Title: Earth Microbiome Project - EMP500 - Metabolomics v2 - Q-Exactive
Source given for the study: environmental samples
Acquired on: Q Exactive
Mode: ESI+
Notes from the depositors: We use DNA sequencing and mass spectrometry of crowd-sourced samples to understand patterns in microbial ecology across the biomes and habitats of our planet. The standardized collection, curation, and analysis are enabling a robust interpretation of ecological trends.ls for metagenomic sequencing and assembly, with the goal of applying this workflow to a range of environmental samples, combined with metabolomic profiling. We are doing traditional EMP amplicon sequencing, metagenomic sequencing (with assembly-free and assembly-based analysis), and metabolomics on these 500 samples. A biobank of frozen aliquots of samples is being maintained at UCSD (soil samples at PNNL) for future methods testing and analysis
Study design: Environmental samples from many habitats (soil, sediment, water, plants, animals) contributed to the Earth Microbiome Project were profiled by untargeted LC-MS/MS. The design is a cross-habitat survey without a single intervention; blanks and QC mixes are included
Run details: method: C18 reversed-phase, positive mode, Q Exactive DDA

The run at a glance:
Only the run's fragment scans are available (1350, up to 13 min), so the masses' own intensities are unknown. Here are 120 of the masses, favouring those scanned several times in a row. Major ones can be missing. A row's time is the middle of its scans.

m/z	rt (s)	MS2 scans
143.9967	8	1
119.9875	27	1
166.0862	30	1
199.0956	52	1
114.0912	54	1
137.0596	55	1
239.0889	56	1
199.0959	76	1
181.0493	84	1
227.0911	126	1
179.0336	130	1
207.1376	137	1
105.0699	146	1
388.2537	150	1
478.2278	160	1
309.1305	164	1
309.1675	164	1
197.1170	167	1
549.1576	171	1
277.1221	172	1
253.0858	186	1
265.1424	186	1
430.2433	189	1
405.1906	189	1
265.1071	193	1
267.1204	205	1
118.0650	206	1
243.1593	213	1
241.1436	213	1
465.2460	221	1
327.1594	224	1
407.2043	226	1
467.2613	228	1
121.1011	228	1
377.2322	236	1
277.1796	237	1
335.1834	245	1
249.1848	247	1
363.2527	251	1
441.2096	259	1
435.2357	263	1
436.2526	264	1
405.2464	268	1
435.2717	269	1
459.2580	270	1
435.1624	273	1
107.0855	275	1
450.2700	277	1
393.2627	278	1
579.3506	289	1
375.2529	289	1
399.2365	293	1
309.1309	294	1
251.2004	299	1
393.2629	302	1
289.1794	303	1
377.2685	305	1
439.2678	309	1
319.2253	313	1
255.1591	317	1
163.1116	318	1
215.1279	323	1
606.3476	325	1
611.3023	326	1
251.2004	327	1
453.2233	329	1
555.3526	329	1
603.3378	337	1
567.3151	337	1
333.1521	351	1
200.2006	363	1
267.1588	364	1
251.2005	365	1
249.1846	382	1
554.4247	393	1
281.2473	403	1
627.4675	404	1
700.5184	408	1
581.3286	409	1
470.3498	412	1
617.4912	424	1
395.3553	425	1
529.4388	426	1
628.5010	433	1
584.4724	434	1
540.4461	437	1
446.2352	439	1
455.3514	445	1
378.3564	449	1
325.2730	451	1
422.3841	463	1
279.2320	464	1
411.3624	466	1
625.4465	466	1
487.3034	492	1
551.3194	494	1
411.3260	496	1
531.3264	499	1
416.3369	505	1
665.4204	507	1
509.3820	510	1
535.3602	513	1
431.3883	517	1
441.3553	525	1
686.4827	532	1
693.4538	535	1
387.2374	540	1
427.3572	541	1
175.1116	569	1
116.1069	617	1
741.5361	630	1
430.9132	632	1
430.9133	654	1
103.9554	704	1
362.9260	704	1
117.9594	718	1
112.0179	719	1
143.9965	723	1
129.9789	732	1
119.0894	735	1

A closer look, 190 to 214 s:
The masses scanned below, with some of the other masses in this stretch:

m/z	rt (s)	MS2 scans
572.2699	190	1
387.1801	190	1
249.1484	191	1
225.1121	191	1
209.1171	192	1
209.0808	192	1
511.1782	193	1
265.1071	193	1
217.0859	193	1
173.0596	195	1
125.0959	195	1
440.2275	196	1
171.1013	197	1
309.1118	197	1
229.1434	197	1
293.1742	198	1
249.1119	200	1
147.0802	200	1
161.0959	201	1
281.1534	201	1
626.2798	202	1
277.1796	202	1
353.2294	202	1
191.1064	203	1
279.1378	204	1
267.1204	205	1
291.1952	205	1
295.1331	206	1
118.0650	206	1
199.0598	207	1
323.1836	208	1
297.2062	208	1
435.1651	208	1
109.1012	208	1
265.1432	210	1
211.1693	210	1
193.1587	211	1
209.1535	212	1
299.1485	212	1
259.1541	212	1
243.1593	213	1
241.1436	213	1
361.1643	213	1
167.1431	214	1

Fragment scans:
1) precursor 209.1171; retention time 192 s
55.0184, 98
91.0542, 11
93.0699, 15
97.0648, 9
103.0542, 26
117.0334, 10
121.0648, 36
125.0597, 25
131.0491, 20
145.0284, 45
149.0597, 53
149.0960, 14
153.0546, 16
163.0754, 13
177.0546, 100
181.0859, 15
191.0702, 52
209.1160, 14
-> Composition C12H17O3+; not identified further. A better scan would help confirm this. (p = 0.97).
Peak assignments: 209.1160 = C12H17O3+ precursor; 181.0859 = C10H13O3+; 163.0754 = C10H11O2+; 153.0546 = C8H9O3+; 149.0960 = C10H13O+; 149.0597 = C9H9O2+; 131.0491 = C9H7O+; 125.0597 = C7H9O2+; 121.0648 = C8H9O+; 103.0542 = C8H7+; 97.0648 = C6H9O+; 93.0699 = C7H9+; 91.0542 = C7H7+; 55.0184 = C3H3O+

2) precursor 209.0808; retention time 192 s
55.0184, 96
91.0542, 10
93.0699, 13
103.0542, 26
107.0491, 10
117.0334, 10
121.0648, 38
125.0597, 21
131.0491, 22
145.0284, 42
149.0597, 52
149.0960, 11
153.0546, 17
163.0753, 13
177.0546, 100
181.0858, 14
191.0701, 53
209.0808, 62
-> Likely Sinapaldehyde, COc1cc(C=CC=O)cc(OC)c1O (C11H12O4, [M+H]+). (p = 0.85). Class: Phenols.
Peak assignments: 209.0808 = C11H13O4+ precursor; 191.0701 = C11H11O3+; 181.0858 = C10H13O3+; 177.0546 = C10H9O3+ feruloyl acylium; 163.0753 = C10H11O2+; 153.0546 = C8H9O3+ (piece *c1cc(OC)c(O)c(OC)c1); 149.0597 = C9H9O2+; 145.0284 = C9H5O2+; 131.0491 = C9H7O+; 125.0597 = C7H9O2+; 121.0648 = C8H9O+; 117.0334 = C8H5O+; 107.0491 = C7H7O+; 103.0542 = C8H7+; 93.0699 = C7H9+; 91.0542 = C7H7+ benzyl/tropylium; 55.0184 = C3H3O+
Structure candidates for C11H12O4 [M+H]+, most likely first: 85% Sinapaldehyde, COc1cc(C=CC=O)cc(OC)c1O; 15% not listed

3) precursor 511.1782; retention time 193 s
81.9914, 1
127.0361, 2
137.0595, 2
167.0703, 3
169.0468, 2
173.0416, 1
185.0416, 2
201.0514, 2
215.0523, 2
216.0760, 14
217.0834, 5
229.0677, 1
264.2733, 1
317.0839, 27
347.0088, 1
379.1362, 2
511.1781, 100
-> Ion C22H32NaO12+, likely [M+Na]+ of C22H32O12; structure open. (p = 0.94). Class: Organooxygen compounds.
Peak assignments: 511.1781 = C22H32NaO12+ precursor; 379.1362 = C17H24NaO8+; 317.0839 = C11H18NaO9+; 229.0677 = C8H14NaO6+; 217.0834 = C11H14NaO3+; 216.0760 = C11H13NaO3+•; 215.0523 = C7H12NaO6+; 201.0514 = C10H10NaO3+; 185.0416 = C6H10NaO5+; 173.0416 = C5H10NaO5+; 169.0468 = C6H10NaO4+; 167.0703 = C9H11O3+; 137.0595 = C8H9O2+; 127.0361 = C4H8NaO3+
Structure candidates for C22H32O12 [M+Na]+, most likely first: 6% C=CCc1cc(OC)c(OC2OC(COC3OCC(O)(CO)C3O)C(O)C(O)C2O)c(OC)c1 (in silico); 4% CC=Cc1cc(OC)c(OC2OC(COC3OCC(O)C(O)C3O)C(O)C(O)C2O)c(OC)c1; 90% not listed

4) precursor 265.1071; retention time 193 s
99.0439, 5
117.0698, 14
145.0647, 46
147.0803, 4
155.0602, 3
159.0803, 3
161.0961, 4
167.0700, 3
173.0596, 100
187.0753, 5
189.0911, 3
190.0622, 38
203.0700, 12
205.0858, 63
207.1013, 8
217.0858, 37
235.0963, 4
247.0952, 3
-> Composition C14H17O5+; not identified further. (p = 1.00).
Peak assignments: 235.0963 = C13H15O4+; 217.0858 = C13H13O3+; 207.1013 = C12H15O3+; 205.0858 = C12H13O3+; 203.0700 = C12H11O3+; 190.0622 = C11H10O3+•; 187.0753 = C12H11O2+; 173.0596 = C11H9O2+; 147.0803 = C10H11O+; 145.0647 = C10H9O+; 117.0698 = C9H9+; 99.0439 = C5H7O2+

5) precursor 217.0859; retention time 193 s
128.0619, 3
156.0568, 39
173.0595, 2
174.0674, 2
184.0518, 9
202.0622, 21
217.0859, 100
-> Composition C13H13O3+; not identified further. May be an in-source fragment. (p = 1.00).
Peak assignments: 217.0859 = C13H13O3+ precursor; 202.0622 = C12H10O3+•; 184.0518 = C12H8O2+•; 173.0595 = C11H9O2+; 156.0568 = C11H8O+•

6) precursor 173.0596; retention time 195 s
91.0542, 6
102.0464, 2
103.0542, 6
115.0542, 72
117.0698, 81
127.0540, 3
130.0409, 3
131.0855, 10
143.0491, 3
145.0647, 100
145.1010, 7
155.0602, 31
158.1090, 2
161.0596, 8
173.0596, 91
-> Composition C11H9O2+; not identified further. (p = 1.00).
Peak assignments: 145.0647 = C10H9O+; 117.0698 = C9H9+; 115.0542 = C9H7+; 103.0542 = C8H7+; 91.0542 = C7H7+

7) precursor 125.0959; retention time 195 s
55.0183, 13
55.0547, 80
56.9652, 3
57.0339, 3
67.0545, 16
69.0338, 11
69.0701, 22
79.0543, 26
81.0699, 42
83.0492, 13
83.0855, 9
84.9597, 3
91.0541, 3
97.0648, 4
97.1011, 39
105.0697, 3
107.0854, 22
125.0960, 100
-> Composition C8H13O+; not identified further. (p = 1.00).
Peak assignments: 125.0960 = C8H13O+ precursor; 107.0854 = C8H11+; 97.1011 = C7H13+; 97.0648 = C6H9O+; 83.0855 = C6H11+; 83.0492 = C5H7O+; 81.0699 = C6H9+; 79.0543 = C6H7+; 69.0701 = C5H9+; 69.0338 = C4H5O+; 67.0545 = C5H7+; 55.0547 = C4H7+; 55.0183 = C3H3O+

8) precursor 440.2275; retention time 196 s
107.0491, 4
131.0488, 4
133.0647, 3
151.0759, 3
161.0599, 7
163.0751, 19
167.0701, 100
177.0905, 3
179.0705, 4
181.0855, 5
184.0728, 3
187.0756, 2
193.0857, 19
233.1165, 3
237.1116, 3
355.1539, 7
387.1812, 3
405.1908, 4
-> [M+NH4]+ of C22H30O8; best candidate, uncertain: 5,5'-Dimethoxysecoisolariciresinol, COc1cc(CC(CO)C(CO)Cc2cc(OC)c(O)c(OC)c2)cc(OC)c1O. (p = 0.54). Class: Dibenzylbutane lignans.
Peak assignments: 405.1908 = C22H29O7+; 355.1539 = C21H23O5+; 193.0857 = C11H13O3+; 181.0855 = C10H13O3+; 167.0701 = C9H11O3+; 163.0751 = C10H11O2+; 161.0599 = C10H9O2+; 131.0488 = C9H7O+; 107.0491 = C7H7O+
Structure candidates for C22H30O8 [M+NH4]+, most likely first: 54% 5,5'-Dimethoxysecoisolariciresinol, COc1cc(CC(CO)C(CO)Cc2cc(OC)c(O)c(OC)c2)cc(OC)c1O; 46% not listed

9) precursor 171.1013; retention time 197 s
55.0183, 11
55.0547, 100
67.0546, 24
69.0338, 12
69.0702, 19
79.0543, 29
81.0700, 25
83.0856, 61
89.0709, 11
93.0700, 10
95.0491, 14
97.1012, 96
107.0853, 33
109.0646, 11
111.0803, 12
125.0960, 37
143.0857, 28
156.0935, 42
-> Composition C9H15O3+; not identified further. (p = 1.00). Class: Lactones.
Peak assignments: 125.0960 = C8H13O+; 111.0803 = C7H11O+; 109.0646 = C7H9O+; 107.0853 = C8H11+; 97.1012 = C7H13+; 95.0491 = C6H7O+; 93.0700 = C7H9+; 83.0856 = C6H11+; 81.0700 = C6H9+; 79.0543 = C6H7+; 69.0702 = C5H9+; 69.0338 = C4H5O+; 67.0546 = C5H7+; 55.0547 = C4H7+; 55.0183 = C3H3O+

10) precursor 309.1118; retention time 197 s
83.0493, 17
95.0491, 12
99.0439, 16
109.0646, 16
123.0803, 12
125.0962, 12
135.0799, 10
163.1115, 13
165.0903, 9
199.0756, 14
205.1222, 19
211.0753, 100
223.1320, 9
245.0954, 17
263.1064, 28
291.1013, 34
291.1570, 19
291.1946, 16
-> Composition C19H17O4+; not identified further. (p = 0.99).
Peak assignments: 291.1013 = C19H15O3+; 263.1064 = C18H15O2+; 245.0954 = C18H13O+; 211.0753 = C14H11O2+; 199.0756 = C13H11O2+; 135.0799 = C9H11O+; 123.0803 = C8H11O+; 109.0646 = C7H9O+; 99.0439 = C5H7O2+; 95.0491 = C6H7O+; 83.0493 = C5H7O+

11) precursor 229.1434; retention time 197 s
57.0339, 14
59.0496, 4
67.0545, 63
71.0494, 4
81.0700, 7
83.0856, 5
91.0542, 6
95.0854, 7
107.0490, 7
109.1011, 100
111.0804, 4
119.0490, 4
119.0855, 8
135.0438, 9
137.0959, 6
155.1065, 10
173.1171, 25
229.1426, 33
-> Ion C12H21O4+, likely [M+H]+ of C12H20O4; structure open. (p = 0.95).
Peak assignments: 229.1426 = C12H21O4+ precursor; 173.1171 = C9H17O3+; 155.1065 = C9H15O2+; 137.0959 = C9H13O+; 119.0855 = C9H11+; 119.0490 = C8H7O+; 111.0804 = C7H11O+; 109.1011 = C8H13+; 107.0490 = C7H7O+; 95.0854 = C7H11+; 91.0542 = C7H7+; 83.0856 = C6H11+; 81.0700 = C6H9+; 67.0545 = C5H7+; 59.0496 = C3H7O+; 57.0339 = C3H5O+

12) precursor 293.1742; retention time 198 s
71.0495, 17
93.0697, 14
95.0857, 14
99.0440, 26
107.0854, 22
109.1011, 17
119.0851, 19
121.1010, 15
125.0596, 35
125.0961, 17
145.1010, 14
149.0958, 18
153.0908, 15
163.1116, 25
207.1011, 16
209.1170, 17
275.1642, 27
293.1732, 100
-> Composition C17H25O4+; not identified further. (p = 0.99).
Peak assignments: 293.1732 = C17H25O4+ precursor; 275.1642 = C17H23O3+; 209.1170 = C12H17O3+; 207.1011 = C12H15O3+; 163.1116 = C11H15O+; 153.0908 = C9H13O2+; 149.0958 = C10H13O+; 145.1010 = C11H13+; 125.0961 = C8H13O+; 125.0596 = C7H9O2+; 119.0851 = C9H11+; 109.1011 = C8H13+; 107.0854 = C8H11+; 99.0440 = C5H7O2+; 95.0857 = C7H11+; 93.0697 = C7H9+; 71.0495 = C4H7O+

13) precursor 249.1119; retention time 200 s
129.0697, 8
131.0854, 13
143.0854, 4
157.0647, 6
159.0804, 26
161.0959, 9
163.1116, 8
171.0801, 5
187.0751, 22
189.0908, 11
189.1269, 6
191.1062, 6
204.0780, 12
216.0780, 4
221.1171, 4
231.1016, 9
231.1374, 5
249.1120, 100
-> Composition C14H17O4+; not identified further. (p = 1.00).
Peak assignments: 249.1120 = C14H17O4+ precursor; 231.1016 = C14H15O3+; 221.1171 = C13H17O3+; 216.0780 = C13H12O3+•; 204.0780 = C12H12O3+•; 191.1062 = C12H15O2+; 189.0908 = C12H13O2+; 187.0751 = C12H11O2+; 171.0801 = C12H11O+; 163.1116 = C11H15O+; 161.0959 = C11H13O+; 159.0804 = C11H11O+; 157.0647 = C11H9O+; 143.0854 = C11H11+; 131.0854 = C10H11+; 129.0697 = C10H9+

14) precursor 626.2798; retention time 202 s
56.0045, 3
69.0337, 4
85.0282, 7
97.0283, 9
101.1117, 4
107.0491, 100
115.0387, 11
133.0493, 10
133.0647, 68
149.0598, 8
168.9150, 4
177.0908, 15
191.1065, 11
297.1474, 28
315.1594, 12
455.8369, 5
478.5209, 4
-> Ion C30H44NO13+, likely [M+NH4]+ of C30H40O13; structure open. (p = 0.97). Class: Diarylheptanoids.
Peak assignments: 315.1594 = C19H23O4+; 297.1474 = C19H21O3+; 191.1065 = C12H15O2+; 177.0908 = C11H13O2+; 149.0598 = C9H9O2+; 133.0647 = C9H9O+; 133.0493 = C5H9O4+; 115.0387 = C5H7O3+; 107.0491 = C7H7O+; 97.0283 = C5H5O2+; 85.0282 = C4H5O2+; 69.0337 = C4H5O+
Structure candidates for C30H40O13 [M+NH4]+, most likely first: 5% O=C(CCc1ccc(O)cc1)CC(CCc1ccc(O)cc1)OC1OC(CO)C(O)C(O)C1OC1OCC(O)(CO)C1O; 4% O=C(CCc1ccc(O)cc1)CC(CCc1ccc(O)cc1)OC1OC(COC2OC(CO)C(O)C2O)C(O)C(O)C1O; 4% O=C(CCc1ccc(O)cc1)CC(CCc1ccc(O)cc1)OC1OC(COC2OCC(O)(CO)C2O)C(O)C(O)C1O; 3% O=C(CCc1ccc(O)cc1)CC(CCc1ccc(O)cc1)OC1OCC(O)C(OC2OC(CO)C(O)C(O)C2O)C1O; 84% not listed

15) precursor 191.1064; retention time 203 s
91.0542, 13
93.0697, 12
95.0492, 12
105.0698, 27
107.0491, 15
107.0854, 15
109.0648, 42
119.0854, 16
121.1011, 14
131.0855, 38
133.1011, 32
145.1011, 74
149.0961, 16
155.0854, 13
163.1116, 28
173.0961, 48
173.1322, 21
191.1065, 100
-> Composition C12H15O2+; not identified further. (p = 1.00).
Peak assignments: 191.1065 = C12H15O2+ precursor; 173.0961 = C12H13O+; 163.1116 = C11H15O+; 155.0854 = C12H11+; 149.0961 = C10H13O+; 145.1011 = C11H13+; 133.1011 = C10H13+; 131.0855 = C10H11+; 119.0854 = C9H11+; 109.0648 = C7H9O+; 107.0854 = C8H11+; 107.0491 = C7H7O+; 105.0698 = C8H9+; 95.0492 = C6H7O+; 93.0697 = C7H9+; 91.0542 = C7H7+

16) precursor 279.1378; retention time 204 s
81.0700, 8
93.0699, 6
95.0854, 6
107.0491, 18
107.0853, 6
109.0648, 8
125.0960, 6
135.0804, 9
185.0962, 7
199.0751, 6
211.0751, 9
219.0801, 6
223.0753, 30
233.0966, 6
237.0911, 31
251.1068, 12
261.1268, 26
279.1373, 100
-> Composition C19H19O2+; not identified further. (p = 0.99).
Peak assignments: 279.1373 = C19H19O2+ precursor; 261.1268 = C19H17O+; 251.1068 = C17H15O2+; 237.0911 = C16H13O2+; 233.0966 = C17H13O+; 223.0753 = C15H11O2+; 219.0801 = C16H11O+; 211.0751 = C14H11O2+; 199.0751 = C13H11O2+; 185.0962 = C13H13O+; 135.0804 = C9H11O+; 125.0960 = C8H13O+; 109.0648 = C7H9O+; 107.0853 = C8H11+; 107.0491 = C7H7O+; 95.0854 = C7H11+; 93.0699 = C7H9+; 81.0700 = C6H9+

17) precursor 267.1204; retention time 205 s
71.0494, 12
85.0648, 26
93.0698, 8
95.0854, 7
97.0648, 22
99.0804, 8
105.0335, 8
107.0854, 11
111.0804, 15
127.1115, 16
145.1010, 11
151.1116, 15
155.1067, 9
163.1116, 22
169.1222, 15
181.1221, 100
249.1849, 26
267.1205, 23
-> Ion formula probably C12H20NaO5+. A better scan would help confirm this. (p = 0.78).
Peak assignments: 267.1205 = C12H20NaO5+ precursor; 181.1221 = C11H17O2+; 169.1222 = C10H17O2+; 163.1116 = C11H15O+; 155.1067 = C9H15O2+; 151.1116 = C10H15O+; 145.1010 = C11H13+; 127.1115 = C8H15O+; 111.0804 = C7H11O+; 107.0854 = C8H11+; 105.0335 = C7H5O+; 99.0804 = C6H11O+; 97.0648 = C6H9O+; 95.0854 = C7H11+; 93.0698 = C7H9+; 85.0648 = C5H9O+; 71.0494 = C4H7O+

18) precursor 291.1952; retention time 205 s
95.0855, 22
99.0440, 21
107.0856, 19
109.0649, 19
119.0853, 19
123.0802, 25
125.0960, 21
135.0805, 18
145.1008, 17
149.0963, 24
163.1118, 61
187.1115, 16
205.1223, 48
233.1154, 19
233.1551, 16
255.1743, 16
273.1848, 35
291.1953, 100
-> Composition C18H27O3+; not identified further. (p = 1.00).
Peak assignments: 291.1953 = C18H27O3+ precursor; 273.1848 = C18H25O2+; 255.1743 = C18H23O+; 205.1223 = C13H17O2+; 187.1115 = C13H15O+; 163.1118 = C11H15O+; 149.0963 = C10H13O+; 145.1008 = C11H13+; 135.0805 = C9H11O+; 125.0960 = C8H13O+; 123.0802 = C8H11O+; 119.0853 = C9H11+; 109.0649 = C7H9O+; 107.0856 = C8H11+; 99.0440 = C5H7O2+; 95.0855 = C7H11+

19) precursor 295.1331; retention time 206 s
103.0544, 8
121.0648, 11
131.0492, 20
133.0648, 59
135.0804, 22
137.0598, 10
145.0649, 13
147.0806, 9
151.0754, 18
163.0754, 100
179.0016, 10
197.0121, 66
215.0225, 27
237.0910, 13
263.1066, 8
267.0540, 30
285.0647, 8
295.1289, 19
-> Composition C19H19O3+; not identified further. (p = 0.99).
Peak assignments: 263.1066 = C18H15O2+; 237.0910 = C16H13O2+; 163.0754 = C10H11O2+; 151.0754 = C9H11O2+; 147.0806 = C10H11O+; 145.0649 = C10H9O+; 137.0598 = C8H9O2+; 135.0804 = C9H11O+; 133.0648 = C9H9O+; 131.0492 = C9H7O+; 121.0648 = C8H9O+; 103.0544 = C8H7+

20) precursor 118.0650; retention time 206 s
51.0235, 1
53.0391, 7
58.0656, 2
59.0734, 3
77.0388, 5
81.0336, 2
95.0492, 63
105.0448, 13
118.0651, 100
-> Ion formula probably C8H8N+.

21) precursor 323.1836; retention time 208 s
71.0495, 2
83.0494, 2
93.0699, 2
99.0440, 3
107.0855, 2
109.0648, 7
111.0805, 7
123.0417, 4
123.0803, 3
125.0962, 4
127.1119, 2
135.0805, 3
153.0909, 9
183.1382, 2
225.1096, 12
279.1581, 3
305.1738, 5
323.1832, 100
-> Tentative formulas, best first: C16H28NaO5+, score 0.17. Mass differences fit H2O to 305.1738. By mass alone: 153.0909 C9H13O2+, 135.0805 C9H11O+, 127.1119 C8H15O+, 125.0962 C8H13O+, 123.0803 C8H11O+, 111.0805 C7H11O+, 109.0648 C7H9O+, 107.0855 C8H11+, 99.0440 C5H7O2+, 93.0699 C7H9+, 83.0494 C5H7O+, 71.0495 C4H7O+.

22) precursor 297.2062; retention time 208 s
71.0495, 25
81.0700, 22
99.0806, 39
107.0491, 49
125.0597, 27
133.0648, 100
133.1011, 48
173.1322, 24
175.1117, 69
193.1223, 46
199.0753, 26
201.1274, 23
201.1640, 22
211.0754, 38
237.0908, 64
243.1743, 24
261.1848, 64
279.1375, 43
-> Composition C17H29O4+; not identified further. (p = 0.92).
Peak assignments: 261.1848 = C17H25O2+; 243.1743 = C17H23O+; 201.1640 = C15H21+; 201.1274 = C14H17O+; 193.1223 = C12H17O2+; 133.1011 = C10H13+; 133.0648 = C9H9O+; 125.0597 = C7H9O2+; 107.0491 = C7H7O+; 99.0806 = C6H11O+; 81.0700 = C6H9+; 71.0495 = C4H7O+
Structure candidates for C17H28O4 [M+H]+, most likely first: 7% Albocycline K3, CC1=CC=CC(C)(O)CCC(=O)OC(C)C(C)CCC1O; 5% 5,6-Dihydrocineromycin B, CC1=CCCC(C)C(C)OC(=O)C=CC(C)(O)CCC1O; 88% not listed

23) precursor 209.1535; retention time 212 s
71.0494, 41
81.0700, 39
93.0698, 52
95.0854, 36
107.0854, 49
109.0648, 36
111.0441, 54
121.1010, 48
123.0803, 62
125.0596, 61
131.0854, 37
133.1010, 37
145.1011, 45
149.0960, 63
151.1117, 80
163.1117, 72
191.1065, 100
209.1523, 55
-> Composition C13H21O2+; not identified further. (p = 1.00).
Peak assignments: 209.1523 = C13H21O2+ precursor; 163.1117 = C11H15O+; 151.1117 = C10H15O+; 149.0960 = C10H13O+; 145.1011 = C11H13+; 133.1010 = C10H13+; 131.0854 = C10H11+; 125.0596 = C7H9O2+; 123.0803 = C8H11O+; 111.0441 = C6H7O2+; 109.0648 = C7H9O+; 107.0854 = C8H11+; 95.0854 = C7H11+; 93.0698 = C7H9+; 81.0700 = C6H9+; 71.0494 = C4H7O+

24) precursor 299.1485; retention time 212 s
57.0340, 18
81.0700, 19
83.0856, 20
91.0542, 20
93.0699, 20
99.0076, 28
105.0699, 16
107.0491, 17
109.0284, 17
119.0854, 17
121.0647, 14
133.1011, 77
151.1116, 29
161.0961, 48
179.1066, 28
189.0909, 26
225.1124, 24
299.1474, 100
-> Ion C15H23O6+, likely [M+H]+ of C15H22O6; structure open. (p = 0.80).
Peak assignments: 299.1474 = C15H23O6+ precursor; 225.1124 = C12H17O4+; 189.0909 = C12H13O2+; 179.1066 = C11H15O2+; 161.0961 = C11H13O+; 151.1116 = C10H15O+; 133.1011 = C10H13+; 121.0647 = C8H9O+; 119.0854 = C9H11+; 109.0284 = C6H5O2+; 107.0491 = C7H7O+; 105.0699 = C8H9+; 99.0076 = C4H3O3+; 93.0699 = C7H9+; 91.0542 = C7H7+; 83.0856 = C6H11+; 81.0700 = C6H9+; 57.0340 = C3H5O+

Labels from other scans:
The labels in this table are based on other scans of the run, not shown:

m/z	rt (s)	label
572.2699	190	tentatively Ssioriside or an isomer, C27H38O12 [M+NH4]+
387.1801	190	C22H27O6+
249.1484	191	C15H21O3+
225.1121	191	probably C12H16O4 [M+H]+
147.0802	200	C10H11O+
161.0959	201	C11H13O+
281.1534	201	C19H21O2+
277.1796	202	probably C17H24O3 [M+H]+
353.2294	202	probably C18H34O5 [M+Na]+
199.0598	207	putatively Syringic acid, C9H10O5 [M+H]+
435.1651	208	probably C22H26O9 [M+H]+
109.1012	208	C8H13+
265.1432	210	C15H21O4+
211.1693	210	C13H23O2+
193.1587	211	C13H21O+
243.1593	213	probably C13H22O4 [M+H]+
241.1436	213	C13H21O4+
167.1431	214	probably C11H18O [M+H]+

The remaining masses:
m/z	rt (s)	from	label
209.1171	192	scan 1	probably C12H17O3+
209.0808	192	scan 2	likely Sinapaldehyde, C11H12O4 [M+H]+
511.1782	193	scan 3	probably C22H32O12 [M+Na]+
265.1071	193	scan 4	C14H17O5+
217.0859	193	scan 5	C13H13O3+
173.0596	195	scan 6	C11H9O2+
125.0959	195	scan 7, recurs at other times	C8H13O+ (perhaps background, or a peak's tail)
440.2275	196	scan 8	tentatively 5,5'-Dimethoxysecoisolariciresinol, C22H30O8 [M+NH4]+
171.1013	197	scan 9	C9H15O3+
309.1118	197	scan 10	C19H17O4+
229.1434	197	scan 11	probably C12H20O4 [M+H]+
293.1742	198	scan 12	C17H25O4+
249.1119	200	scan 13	C14H17O4+
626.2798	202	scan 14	probably C30H40O13 [M+NH4]+
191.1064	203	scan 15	C12H15O2+
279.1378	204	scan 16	C19H19O2+
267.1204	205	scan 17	tentatively C12H20NaO5+
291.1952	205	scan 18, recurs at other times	C18H27O3+ (perhaps background, or a peak's tail)
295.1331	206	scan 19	C19H19O3+
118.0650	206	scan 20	tentatively C8H8N+
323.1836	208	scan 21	unknown
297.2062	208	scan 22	C17H29O4+
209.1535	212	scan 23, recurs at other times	C13H21O2+ (perhaps background, or a peak's tail)
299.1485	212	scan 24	probably C15H22O6 [M+H]+
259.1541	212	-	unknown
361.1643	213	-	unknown